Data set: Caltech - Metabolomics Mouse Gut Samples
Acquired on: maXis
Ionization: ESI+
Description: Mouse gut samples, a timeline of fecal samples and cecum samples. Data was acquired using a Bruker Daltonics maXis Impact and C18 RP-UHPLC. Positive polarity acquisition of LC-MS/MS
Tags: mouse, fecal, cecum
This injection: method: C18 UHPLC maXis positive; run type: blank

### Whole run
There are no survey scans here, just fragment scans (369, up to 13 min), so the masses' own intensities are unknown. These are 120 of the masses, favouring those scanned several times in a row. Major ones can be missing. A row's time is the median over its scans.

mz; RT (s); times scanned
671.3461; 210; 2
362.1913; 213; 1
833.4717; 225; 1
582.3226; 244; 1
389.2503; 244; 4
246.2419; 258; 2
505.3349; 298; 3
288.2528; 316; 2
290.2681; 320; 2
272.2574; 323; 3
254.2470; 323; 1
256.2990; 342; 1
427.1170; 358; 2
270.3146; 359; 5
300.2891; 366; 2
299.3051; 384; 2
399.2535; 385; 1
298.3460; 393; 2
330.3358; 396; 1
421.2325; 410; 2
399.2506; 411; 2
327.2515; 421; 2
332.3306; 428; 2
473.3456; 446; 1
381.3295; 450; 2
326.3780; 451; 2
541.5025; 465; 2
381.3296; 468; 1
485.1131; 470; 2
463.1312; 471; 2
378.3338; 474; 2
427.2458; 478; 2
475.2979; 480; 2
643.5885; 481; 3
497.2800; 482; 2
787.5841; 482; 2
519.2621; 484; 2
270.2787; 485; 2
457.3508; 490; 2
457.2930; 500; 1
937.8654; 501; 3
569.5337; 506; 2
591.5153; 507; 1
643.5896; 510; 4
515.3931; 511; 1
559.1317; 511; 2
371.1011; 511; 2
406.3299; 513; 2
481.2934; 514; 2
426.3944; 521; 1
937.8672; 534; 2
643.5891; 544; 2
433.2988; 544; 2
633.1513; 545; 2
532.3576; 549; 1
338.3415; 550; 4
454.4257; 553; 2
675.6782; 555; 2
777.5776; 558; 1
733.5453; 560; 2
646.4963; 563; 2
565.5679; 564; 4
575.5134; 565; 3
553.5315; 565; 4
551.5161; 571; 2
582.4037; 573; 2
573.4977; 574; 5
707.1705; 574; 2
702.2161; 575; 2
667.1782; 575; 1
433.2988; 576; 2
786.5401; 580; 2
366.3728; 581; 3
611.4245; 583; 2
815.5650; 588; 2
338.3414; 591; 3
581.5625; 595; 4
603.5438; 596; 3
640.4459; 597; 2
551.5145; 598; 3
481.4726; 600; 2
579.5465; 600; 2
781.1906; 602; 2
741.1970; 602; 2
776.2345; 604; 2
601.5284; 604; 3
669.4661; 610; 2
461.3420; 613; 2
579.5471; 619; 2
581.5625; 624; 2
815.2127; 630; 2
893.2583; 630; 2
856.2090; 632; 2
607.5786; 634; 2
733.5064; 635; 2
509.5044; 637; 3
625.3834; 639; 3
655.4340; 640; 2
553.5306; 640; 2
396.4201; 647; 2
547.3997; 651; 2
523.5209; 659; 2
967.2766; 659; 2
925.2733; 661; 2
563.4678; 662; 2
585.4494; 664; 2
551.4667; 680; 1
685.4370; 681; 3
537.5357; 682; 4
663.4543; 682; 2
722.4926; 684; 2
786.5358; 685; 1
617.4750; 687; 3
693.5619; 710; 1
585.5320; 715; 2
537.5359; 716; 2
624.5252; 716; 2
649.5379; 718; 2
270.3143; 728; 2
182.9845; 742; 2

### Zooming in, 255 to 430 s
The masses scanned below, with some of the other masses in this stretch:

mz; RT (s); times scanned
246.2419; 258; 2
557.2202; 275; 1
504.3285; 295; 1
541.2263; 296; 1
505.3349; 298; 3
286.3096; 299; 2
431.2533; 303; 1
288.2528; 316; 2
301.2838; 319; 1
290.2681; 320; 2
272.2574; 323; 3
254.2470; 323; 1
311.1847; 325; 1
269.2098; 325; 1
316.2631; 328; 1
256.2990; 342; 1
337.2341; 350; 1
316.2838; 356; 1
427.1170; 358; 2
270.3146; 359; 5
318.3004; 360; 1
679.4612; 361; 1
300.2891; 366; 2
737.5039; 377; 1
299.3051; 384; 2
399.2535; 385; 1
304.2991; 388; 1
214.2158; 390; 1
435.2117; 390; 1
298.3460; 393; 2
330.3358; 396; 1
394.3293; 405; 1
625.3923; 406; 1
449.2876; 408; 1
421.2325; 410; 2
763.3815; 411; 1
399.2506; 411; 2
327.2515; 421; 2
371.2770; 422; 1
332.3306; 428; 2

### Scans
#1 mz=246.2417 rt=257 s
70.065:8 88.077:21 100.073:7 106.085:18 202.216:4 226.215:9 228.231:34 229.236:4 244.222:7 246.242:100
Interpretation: Composition C14H32NO2+; not identified further.
Peak formulas, by exact mass:
  246.242 C14H32NO2+ (precursor)
  228.231 C14H30NO+ (H2O lost)
  202.216 C12H28NO+ (C2H4O lost)

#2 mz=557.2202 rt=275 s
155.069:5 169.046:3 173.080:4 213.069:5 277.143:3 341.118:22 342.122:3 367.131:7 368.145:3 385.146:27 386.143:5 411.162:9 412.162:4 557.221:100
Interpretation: Likely formula C24H38O13 ([M+Na]+, ion C24H38NaO13+).
Peak formulas, by exact mass:
  557.221 C24H38NaO13+ (precursor)
  341.118 C14H22NaO8+
  277.143 C16H21O4+
  213.069 C17H9+
  173.080 C8H13O4+
  169.046 C6H10NaO4+
  155.069 C8H11O3+
Structure candidates for C24H38O13 [M+Na]+, most likely first:
  O=C(O)CCCCC(=O)OCCOC(=O)CCCCC(=O)OCCOC(=O)CCCCC(=O)OCCO (in silico) 0.17
  none of these 0.83

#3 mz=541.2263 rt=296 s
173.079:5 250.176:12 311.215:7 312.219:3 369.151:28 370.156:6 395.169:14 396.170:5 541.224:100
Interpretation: Likely formula C24H38O12 ([M+Na]+, ion C24H38NaO12+).
Structure candidates for C24H38O12 [M+Na]+, most likely first:
  O=C(O)CCCCC(=O)OCCOC(=O)CCCCCCC(=O)OCCOC(=O)CCCCC(=O)O (in silico) 0.15
  none of these 0.85

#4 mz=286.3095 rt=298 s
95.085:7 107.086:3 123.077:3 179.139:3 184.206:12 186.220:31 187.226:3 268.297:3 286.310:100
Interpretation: Composition C18H40NO+; not identified further.
Peak formulas, by exact mass:
  286.310 C18H40NO+ (precursor)
  268.297 C18H38N+ (H2O lost)
  186.220 C12H28N+
  184.206 C12H26N+
  95.085 C7H11+

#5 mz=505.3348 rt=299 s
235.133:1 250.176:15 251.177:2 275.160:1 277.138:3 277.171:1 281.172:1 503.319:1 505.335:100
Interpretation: No confident match or formula.

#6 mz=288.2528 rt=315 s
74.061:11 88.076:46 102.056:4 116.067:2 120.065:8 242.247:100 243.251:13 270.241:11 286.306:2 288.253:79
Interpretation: Likely formula C16H33NO3 ([M+H]+, ion C16H34NO3+). Class: Carboxylic acids and derivatives.
Peak formulas, by exact mass:
  288.253 C16H34NO3+ (precursor)
  270.241 C16H32NO2+ (H2O lost)
  242.247 C15H32NO+ (CH2O2 lost)
  120.065 C4H10NO3+
  88.076 C4H10NO+
  74.061 C3H8NO+
Structure candidates for C16H33NO3 [M+H]+, most likely first:
  2-[dodecyl(2-hydroxyethyl)amino]acetic acid, CCCCCCCCCCCCN(CCO)CC(=O)O 0.12
  none of these 0.88

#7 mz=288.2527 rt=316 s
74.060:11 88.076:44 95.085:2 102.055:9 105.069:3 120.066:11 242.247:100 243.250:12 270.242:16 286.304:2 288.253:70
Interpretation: Likely formula C16H33NO3 ([M+H]+, ion C16H34NO3+). Class: Carboxylic acids and derivatives.
Peak formulas, by exact mass:
  288.253 C16H34NO3+ (precursor)
  270.242 C16H32NO2+ (H2O lost)
  242.247 C15H32NO+ (CH2O2 lost)
  102.055 C4H8NO2+
  88.076 C4H10NO+
  74.060 C3H8NO+
Structure candidates for C16H33NO3 [M+H]+, most likely first:
  2-[dodecyl(2-hydroxyethyl)amino]acetic acid, CCCCCCCCCCCCN(CCO)CC(=O)O 0.12
  none of these 0.88

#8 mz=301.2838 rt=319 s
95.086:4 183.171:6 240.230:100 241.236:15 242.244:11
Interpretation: Candidate ion formulas, none certain: C17H37N2O2+, score 0.15.

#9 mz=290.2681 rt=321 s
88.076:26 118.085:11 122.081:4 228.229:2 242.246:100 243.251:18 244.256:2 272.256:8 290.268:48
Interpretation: Likely formula C16H35NO3 ([M+H]+, ion C16H36NO3+). Class: Organonitrogen compounds.
Peak formulas, by exact mass:
  290.268 C16H36NO3+ (precursor)
  272.256 C16H34NO2+ (H2O lost)
  242.246 C15H32NO+ (CH4O2 lost)
  122.081 C4H12NO3+
  118.085 C5H12NO2+
  88.076 C4H10NO+
Structure candidates for C16H35NO3 [M+H]+, most likely first:
  N,N-bis(2-hydroxyethyl)dodecan-1-amine oxide, CCCCCCCCCCCC[N+]([O-])(CCO)CCO 0.46
  none of these 0.54

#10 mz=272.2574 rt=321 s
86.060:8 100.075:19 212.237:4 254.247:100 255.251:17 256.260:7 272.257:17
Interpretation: Likely formula C16H33NO2 ([M+H]+, ion C16H34NO2+).
Peak formulas, by exact mass:
  272.257 C16H34NO2+ (precursor)
  254.247 C16H32NO+ (H2O lost)
  100.075 C5H10NO+
  86.060 C4H8NO+
Structure candidates for C16H33NO2 [M+H]+, most likely first:
  CCCCCCCCCCCCN1CCOC(O)C1 (in silico) 0.11
  none of these 0.89

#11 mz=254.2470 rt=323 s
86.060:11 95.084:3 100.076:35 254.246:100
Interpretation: Comes out with scan 10, and together they fit one molecule, C16H33NO2, as [M+H]+ there and [M+H-H2O]+ here. The ion is then C16H32NO+.
Peak formulas, by exact mass:
  254.246 C16H32NO+ (precursor)
  100.076 C5H10NO+
  86.060 C4H8NO+

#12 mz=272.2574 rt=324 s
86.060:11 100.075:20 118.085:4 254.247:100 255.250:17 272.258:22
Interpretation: Likely formula C16H33NO2 ([M+H]+, ion C16H34NO2+).
Peak formulas, by exact mass:
  272.258 C16H34NO2+ (precursor)
  254.247 C16H32NO+ (H2O lost)
  100.075 C5H10NO+
  86.060 C4H8NO+
Structure candidates for C16H33NO2 [M+H]+, most likely first:
  CCCCCCCCCCCCN1CCOC(O)C1 (in silico) 0.11
  none of these 0.89

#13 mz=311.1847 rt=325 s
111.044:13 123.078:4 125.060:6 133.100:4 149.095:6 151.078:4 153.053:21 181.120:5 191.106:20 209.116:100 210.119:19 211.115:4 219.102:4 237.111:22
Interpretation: Likely formula C17H26O5 ([M+H]+, ion C17H27O5+).
Peak formulas, by exact mass:
  237.111 C13H17O4+ (C4H10O lost)
  209.116 C12H17O3+
  191.106 C12H15O2+
  153.053 C8H9O3+
  149.095 C10H13O+
  133.100 C10H13+
  125.060 C7H9O2+
  111.044 C6H7O2+

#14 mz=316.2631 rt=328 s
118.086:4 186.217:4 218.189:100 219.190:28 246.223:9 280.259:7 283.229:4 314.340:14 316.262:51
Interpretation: Candidate ion formulas, none certain: C21H34NO+, score 0.28.

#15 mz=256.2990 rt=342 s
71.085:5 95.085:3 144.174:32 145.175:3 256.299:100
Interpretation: Composition C17H38N+; not identified further. Class: Organonitrogen compounds.
Peak formulas, by exact mass:
  256.299 C17H38N+ (precursor)
  144.174 C9H22N+
  71.085 C5H11+

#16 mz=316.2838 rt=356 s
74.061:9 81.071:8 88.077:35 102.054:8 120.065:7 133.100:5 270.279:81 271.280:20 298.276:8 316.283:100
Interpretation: Likely formula C18H37NO3 ([M+H]+, ion C18H38NO3+). Class: Carboxylic acids and derivatives.
Peak formulas, by exact mass:
  316.283 C18H38NO3+ (precursor)
  270.279 C17H36NO+ (CH2O2 lost)
  133.100 C10H13+
  120.065 C4H10NO3+
  102.054 C4H8NO2+
  81.071 C6H9+
  74.061 C3H8NO+
Structure candidates for C18H37NO3 [M+H]+, most likely first:
  2-[2-hydroxyethyl(tetradecyl)amino]acetic acid, CCCCCCCCCCCCCCN(CCO)CC(=O)O 0.26
  CCCCCCCCCCCCCCNC(C(=O)O)C(C)O 0.04
  none of these 0.70

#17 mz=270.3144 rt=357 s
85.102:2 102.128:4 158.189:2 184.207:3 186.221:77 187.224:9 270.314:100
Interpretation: Composition C18H40N+; not identified further.
Peak formulas, by exact mass:
  270.314 C18H40N+ (precursor)
  186.221 C12H28N+ (C6H12 lost)
  102.128 C6H16N+

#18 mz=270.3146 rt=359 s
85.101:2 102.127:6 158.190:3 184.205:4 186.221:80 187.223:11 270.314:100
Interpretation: Composition C18H40N+; not identified further. Class: Organonitrogen compounds.
Peak formulas, by exact mass:
  270.314 C18H40N+ (precursor)
  186.221 C12H28N+ (C6H12 lost)
  184.205 C12H26N+ (C6H14 lost)
  158.190 C10H24N+
  102.127 C6H16N+

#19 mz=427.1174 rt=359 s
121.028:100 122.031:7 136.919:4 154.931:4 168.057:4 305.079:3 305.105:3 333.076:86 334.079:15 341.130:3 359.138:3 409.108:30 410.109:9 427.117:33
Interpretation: Best ion formula, uncertain: C26H19O6+.
Peak formulas, by exact mass:
  427.117 C26H19O6+ (precursor)
  409.108 C26H17O5+ (H2O lost)
  333.076 C20H13O5+ (C6H6O lost)
  121.028 C7H5O2+

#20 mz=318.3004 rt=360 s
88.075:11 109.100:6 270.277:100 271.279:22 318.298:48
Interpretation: Likely formula C18H39NO3 ([M+H]+, ion C18H40NO3+).
Peak formulas, by exact mass:
  318.298 C18H40NO3+ (precursor)
  270.277 C17H36NO+ (CH4O2 lost)
  109.100 C8H13+
  88.075 C4H10NO+

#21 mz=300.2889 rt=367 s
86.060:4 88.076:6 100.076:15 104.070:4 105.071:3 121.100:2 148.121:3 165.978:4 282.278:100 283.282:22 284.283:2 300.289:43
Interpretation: A weak lead: SPB 18:1;O2, C18H37NO2, [M+H]+.
Peak formulas, by exact mass:
  300.289 C18H38NO2+ (precursor)
  282.278 C18H36NO+ (H2O lost)
  104.070 C4H10NO2+
  100.076 C5H10NO+
  88.076 C4H10NO+

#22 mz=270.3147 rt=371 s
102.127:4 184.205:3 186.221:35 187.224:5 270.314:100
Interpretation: Composition C18H40N+; not identified further.
Peak formulas, by exact mass:
  270.314 C18H40N+ (precursor)
  186.221 C12H28N+ (C6H12 lost)
  184.205 C12H26N+ (C6H14 lost)
  102.127 C6H16N+

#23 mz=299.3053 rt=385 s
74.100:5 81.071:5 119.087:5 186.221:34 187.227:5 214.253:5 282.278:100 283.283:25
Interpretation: Likely formula C18H38N2O ([M+H]+, ion C18H39N2O+).
Peak formulas, by exact mass:
  282.278 C18H36NO+ (NH3 lost)
  214.253 C14H32N+ (C4H7NO lost)
  186.221 C12H28N+
Structure candidates for C18H38N2O [M+H]+, most likely first:
  6-amino-N-dodecylhexanamide, CCCCCCCCCCCCNC(=O)CCCCCN 0.49
  none of these 0.51

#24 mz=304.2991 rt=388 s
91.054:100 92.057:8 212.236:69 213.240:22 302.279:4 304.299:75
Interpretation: Benzododecinium, CCCCCCCCCCCC[N+](C)(C)Cc1ccccc1 or a close isomer (C21H38N, [M]+).
Peak formulas, by exact mass:
  304.299 C21H38N+ (precursor)
  212.236 C14H30N+ (C7H8 lost)
  91.054 C7H7+

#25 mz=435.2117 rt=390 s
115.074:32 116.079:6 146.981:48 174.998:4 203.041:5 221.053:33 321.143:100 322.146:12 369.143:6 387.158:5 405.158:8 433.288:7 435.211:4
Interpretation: Likely formula C18H37O8P ([M+Na]+, ion C18H37NaO8P+).
Peak formulas, by exact mass:
  435.211 C18H37NaO8P+ (precursor)
  221.053 C6H15NaO5P+
  146.981 C2H5NaO4P+
  115.074 C6H11O2+
Structure candidates for C18H37O8P [M+Na]+, most likely first:
  bis(2-butoxyethyl) 2-(4-oxobutoxy)ethyl phosphate, CCCCOCCOP(=O)(OCCOCCCC)OCCOCCCC=O 0.11
  CCCCOCCOP(=O)(OCCOCCCC)OCCOC(=O)CCC (in silico) 0.08
  CCCCOCCOP(=O)(OCCOCCCC)OCCOC(=O)C(C)C (in silico) 0.03
  none of these 0.78

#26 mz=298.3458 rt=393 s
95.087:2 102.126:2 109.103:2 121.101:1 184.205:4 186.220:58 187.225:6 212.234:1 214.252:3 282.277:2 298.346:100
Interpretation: Composition C20H44N+; not identified further.
Peak formulas, by exact mass:
  298.346 C20H44N+ (precursor)
  214.252 C14H32N+ (C6H12 lost)
  186.220 C12H28N+
  184.205 C12H26N+

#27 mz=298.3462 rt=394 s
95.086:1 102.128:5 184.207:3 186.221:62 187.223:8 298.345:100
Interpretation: Composition C20H44N+; not identified further. Class: Organonitrogen compounds.
Peak formulas, by exact mass:
  298.345 C20H44N+ (precursor)
  186.221 C12H28N+
  102.128 C6H16N+

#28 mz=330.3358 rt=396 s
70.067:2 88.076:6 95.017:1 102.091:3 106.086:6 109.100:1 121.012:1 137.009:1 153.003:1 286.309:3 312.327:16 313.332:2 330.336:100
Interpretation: Composition C20H44NO2+; not identified further.
Peak formulas, by exact mass:
  330.336 C20H44NO2+ (precursor)
  312.327 C20H42NO+ (H2O lost)
  286.309 C18H40NO+ (C2H4O lost)
  109.100 C8H13+

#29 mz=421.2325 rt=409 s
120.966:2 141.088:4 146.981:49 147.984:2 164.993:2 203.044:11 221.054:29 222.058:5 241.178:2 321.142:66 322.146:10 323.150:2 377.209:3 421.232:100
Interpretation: Composition C18H39NaO7P+; not identified further.
Peak formulas, by exact mass:
  421.232 C18H39NaO7P+ (precursor)
  321.142 C12H27NaO6P+
  221.054 C6H15NaO5P+
  203.044 C6H13NaO4P+
  146.981 C2H5NaO4P+
  141.088 C6H14NaO2+

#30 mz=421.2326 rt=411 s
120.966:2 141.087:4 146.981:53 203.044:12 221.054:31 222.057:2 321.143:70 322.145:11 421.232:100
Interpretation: Composition C18H39NaO7P+; not identified further. Class: Organic phosphoric acids and derivatives.
Peak formulas, by exact mass:
  421.232 C18H39NaO7P+ (precursor)
  321.143 C12H27NaO6P+
  221.054 C6H15NaO5P+
  203.044 C6H13NaO4P+
  146.981 C2H5NaO4P+
  141.087 C6H14NaO2+

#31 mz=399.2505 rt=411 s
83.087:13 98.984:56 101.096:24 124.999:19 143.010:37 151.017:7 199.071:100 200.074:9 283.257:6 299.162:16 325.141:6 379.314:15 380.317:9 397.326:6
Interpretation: Tentative: Tri(butoxyethyl)phosphate (C18H39O7P, [M+H]+), C(COCCCC)OP(=O)(OCCOCCCC)OCCOCCCC, or a close isomer.
Peak formulas, by exact mass:
  299.162 C12H28O6P+
  199.071 C6H16O5P+
  143.010 C2H8O5P+
  124.999 C2H6O4P+
  101.096 C6H13O+
  98.984 H4O4P+

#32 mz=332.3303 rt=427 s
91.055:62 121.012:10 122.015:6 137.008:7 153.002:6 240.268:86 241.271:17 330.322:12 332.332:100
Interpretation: Benzyl-dimethyl-tetradecylammonium, CCCCCCCCCCCCCC[N+](C)(C)Cc1ccccc1 or a close isomer (C23H42N, [M]+). Class: Benzene and substituted derivatives.
Peak formulas, by exact mass:
  332.332 C23H42N+ (precursor)
  240.268 C16H34N+ (C7H8 lost)
  91.055 C7H7+

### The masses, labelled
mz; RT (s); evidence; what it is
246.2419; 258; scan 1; C14H32NO2+
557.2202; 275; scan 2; probably C24H38O13 [M+Na]+
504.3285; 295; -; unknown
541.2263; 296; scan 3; probably C24H38O12 [M+Na]+
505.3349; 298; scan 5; unknown
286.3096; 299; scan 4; C18H40NO+
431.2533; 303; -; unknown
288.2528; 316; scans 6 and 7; probably C16H33NO3 [M+H]+
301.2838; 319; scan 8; unknown
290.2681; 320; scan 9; probably C16H35NO3 [M+H]+
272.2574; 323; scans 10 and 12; probably C16H33NO2 [M+H]+
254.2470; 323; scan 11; C16H32NO+
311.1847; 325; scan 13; probably C17H26O5 [M+H]+
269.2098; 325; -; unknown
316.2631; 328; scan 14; unknown
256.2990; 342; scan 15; C17H38N+
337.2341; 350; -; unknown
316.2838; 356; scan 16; probably C18H37NO3 [M+H]+
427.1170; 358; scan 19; tentatively C26H19O6+
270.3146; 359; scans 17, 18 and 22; C18H40N+
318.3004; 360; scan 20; probably C18H39NO3 [M+H]+
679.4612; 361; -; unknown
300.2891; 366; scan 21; tentatively SPB 18:1;O2, C18H37NO2 [M+H]+
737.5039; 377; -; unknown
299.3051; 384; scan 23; probably C18H38N2O [M+H]+
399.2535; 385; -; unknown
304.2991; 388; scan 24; Benzododecinium or an isomer, C21H38N [M]+, usually a lab contaminant
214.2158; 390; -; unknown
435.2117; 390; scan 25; probably C18H37O8P [M+Na]+
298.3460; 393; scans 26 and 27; C20H44N+
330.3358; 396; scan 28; C20H44NO2+
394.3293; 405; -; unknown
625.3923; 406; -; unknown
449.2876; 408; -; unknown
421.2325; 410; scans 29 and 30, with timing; probably [M+Na]+ of the molecule that gives 399.2506 (tentatively Tri(butoxyethyl)phosphate or an isomer), usually a lab contaminant
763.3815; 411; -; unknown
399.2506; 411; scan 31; tentatively Tri(butoxyethyl)phosphate or an isomer, C18H39O7P [M+H]+, usually a lab contaminant
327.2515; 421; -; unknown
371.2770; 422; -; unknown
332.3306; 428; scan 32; Benzyl-dimethyl-tetradecylammonium or an isomer, C23H42N [M]+, usually a lab contaminant

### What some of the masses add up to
- At 411 s, 2 masses probably come from one molecule, tentatively Tri(butoxyethyl)phosphate or an isomer (C18H39O7P), usually a lab contaminant: 399.2506 [M+H]+ and 421.2325 [M+Na]+.